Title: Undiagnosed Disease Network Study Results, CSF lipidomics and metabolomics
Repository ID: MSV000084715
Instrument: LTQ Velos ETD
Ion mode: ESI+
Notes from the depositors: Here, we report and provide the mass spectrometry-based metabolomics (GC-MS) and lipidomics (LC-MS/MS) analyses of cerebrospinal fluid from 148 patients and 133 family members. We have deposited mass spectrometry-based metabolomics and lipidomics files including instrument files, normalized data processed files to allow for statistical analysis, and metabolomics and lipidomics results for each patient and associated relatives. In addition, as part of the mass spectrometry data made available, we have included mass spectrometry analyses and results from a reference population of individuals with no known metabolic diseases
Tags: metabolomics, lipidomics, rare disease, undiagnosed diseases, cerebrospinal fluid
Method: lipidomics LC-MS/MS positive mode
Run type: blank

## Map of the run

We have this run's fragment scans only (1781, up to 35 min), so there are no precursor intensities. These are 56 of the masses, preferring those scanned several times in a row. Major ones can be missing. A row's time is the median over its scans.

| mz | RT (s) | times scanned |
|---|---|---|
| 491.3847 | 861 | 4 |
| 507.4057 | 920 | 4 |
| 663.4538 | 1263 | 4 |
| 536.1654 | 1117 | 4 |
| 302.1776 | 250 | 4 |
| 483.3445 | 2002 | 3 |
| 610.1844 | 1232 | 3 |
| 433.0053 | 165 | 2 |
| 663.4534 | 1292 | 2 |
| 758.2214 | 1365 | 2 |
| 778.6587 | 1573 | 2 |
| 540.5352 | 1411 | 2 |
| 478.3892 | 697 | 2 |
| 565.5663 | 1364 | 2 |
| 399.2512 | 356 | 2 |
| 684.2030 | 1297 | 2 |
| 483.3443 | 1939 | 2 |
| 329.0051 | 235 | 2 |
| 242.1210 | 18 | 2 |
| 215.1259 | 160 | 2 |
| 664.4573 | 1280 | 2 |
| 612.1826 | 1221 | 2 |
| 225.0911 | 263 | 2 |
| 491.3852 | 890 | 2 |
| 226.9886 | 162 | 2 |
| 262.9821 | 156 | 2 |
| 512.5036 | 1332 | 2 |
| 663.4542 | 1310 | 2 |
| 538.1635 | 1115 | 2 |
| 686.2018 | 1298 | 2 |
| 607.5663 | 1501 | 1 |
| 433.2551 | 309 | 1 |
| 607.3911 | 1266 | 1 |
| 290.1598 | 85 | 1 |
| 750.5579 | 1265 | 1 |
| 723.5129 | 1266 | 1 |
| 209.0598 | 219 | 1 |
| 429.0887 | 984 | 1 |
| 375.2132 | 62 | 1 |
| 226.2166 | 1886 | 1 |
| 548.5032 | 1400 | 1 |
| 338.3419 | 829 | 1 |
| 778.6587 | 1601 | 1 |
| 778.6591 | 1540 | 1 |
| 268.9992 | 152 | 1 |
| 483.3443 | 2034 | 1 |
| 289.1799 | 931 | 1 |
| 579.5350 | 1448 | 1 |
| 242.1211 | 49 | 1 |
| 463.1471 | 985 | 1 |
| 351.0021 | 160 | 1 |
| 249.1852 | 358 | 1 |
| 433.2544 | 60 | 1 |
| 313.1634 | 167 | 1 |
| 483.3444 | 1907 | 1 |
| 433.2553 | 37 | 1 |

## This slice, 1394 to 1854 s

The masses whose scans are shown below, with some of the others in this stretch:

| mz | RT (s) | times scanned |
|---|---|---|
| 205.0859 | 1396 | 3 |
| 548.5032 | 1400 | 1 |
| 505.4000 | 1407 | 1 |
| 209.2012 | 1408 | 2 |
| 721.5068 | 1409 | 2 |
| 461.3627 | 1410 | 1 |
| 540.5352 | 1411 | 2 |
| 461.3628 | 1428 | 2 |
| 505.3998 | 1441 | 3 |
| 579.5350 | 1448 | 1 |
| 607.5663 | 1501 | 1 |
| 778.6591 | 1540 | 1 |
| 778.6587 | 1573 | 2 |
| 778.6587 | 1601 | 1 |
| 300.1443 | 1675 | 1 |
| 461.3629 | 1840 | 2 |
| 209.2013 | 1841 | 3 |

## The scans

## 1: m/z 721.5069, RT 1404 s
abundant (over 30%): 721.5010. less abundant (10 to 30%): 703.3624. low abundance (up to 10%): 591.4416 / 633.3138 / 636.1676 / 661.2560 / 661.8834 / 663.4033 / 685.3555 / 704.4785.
Neutral losses: NH3 to 704.4785. Formula: undetermined. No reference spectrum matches.

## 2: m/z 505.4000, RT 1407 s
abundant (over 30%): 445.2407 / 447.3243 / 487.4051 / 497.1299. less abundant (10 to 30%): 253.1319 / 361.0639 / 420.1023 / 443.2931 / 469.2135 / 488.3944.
Tentative composition C30H53N2O4+. A better scan would help confirm this. Much of the strong signal is not assigned to this ion.

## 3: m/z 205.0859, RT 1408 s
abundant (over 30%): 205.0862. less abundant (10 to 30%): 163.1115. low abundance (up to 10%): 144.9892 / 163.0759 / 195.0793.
Ion formula C12H13O3+; adduct and structure open. A better scan would help confirm this.

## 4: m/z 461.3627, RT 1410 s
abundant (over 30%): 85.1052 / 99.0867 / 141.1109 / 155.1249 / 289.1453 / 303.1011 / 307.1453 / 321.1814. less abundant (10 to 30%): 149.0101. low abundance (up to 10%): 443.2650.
Ion formula C29H49O4+; adduct and structure open. A better scan would help confirm this. Much of the strong signal is not assigned to this ion.

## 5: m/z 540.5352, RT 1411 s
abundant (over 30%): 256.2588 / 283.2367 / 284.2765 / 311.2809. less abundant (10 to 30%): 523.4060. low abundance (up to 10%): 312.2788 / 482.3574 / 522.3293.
Ion formula C34H70NO3+; adduct and structure open. A better scan would help confirm this.

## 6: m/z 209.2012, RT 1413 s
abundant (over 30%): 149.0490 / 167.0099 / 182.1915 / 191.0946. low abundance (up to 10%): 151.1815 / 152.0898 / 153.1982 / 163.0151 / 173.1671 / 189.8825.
Ion formula C13H25N2+; adduct and structure open. A better scan would help confirm this. Much of the strong signal is not assigned to this ion.

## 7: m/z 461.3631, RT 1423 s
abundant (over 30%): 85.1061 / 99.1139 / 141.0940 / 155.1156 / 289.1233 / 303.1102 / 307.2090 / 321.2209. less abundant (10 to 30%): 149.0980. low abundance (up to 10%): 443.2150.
Tentative composition C29H49O4+. A better scan would help confirm this. Much of the strong signal is not assigned to this ion.

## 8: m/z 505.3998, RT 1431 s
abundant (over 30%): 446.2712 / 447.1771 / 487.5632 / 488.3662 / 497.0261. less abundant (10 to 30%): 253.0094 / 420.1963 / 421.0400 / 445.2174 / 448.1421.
Tentative composition C30H53N2O4+. A better scan would help confirm this. Much of the strong signal is not assigned to this ion.

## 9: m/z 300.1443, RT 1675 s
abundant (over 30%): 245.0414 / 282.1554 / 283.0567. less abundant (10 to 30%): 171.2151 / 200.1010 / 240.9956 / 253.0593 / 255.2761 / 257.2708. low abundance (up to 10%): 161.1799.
Formula: undetermined. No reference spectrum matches.

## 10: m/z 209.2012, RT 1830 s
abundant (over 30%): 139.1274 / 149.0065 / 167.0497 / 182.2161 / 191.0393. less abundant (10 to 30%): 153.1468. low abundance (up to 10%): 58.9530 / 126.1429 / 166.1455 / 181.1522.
Ion formula C13H25N2+; adduct and structure open. A better scan would help confirm this. Much of the strong signal is not assigned to this ion.

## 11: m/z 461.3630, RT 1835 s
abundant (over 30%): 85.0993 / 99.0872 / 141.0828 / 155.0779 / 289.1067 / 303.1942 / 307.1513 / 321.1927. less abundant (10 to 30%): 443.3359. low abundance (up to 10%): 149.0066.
Tentative composition C29H49O4+. Another ion of the same compound would help confirm this. Much of the strong signal is not assigned to this ion.

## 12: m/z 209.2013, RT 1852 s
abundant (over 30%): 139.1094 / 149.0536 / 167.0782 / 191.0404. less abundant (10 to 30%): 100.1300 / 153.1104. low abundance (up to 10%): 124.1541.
Ion formula C13H25N2+; adduct and structure open. A better scan would help confirm this. Much of the strong signal is not assigned to this ion.

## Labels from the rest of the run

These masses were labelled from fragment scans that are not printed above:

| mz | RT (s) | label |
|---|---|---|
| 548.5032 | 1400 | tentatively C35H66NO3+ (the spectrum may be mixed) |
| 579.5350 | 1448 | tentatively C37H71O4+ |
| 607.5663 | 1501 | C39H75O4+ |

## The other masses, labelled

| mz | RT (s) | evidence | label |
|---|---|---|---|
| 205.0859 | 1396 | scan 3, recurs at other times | probably C12H13O3+ (perhaps background, or a peak's tail) |
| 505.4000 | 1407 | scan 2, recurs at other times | tentatively C30H53N2O4+ (the spectrum may be mixed) (perhaps background, or a peak's tail) |
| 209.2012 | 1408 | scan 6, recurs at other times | probably C13H25N2+ (the spectrum may be mixed) (perhaps background, or a peak's tail) |
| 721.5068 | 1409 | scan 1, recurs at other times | unassigned (perhaps background, or a peak's tail) |
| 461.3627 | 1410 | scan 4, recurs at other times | probably C29H49O4+ (the spectrum may be mixed) (perhaps background, or a peak's tail) |
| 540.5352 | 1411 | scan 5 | probably C34H70NO3+ |
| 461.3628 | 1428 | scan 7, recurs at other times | tentatively C29H49O4+ (the spectrum may be mixed) (perhaps background, or a peak's tail) |
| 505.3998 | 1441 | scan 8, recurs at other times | tentatively C30H53N2O4+ (the spectrum may be mixed) (perhaps background, or a peak's tail) |
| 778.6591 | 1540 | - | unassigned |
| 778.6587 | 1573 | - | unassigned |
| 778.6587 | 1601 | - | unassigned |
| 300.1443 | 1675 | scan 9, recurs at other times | unassigned (perhaps background, or a peak's tail) |
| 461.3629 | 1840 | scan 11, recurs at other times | tentatively C29H49O4+ (the spectrum may be mixed) (perhaps background, or a peak's tail) |
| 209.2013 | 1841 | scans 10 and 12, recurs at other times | probably C13H25N2+ (the spectrum may be mixed) (perhaps background, or a peak's tail) |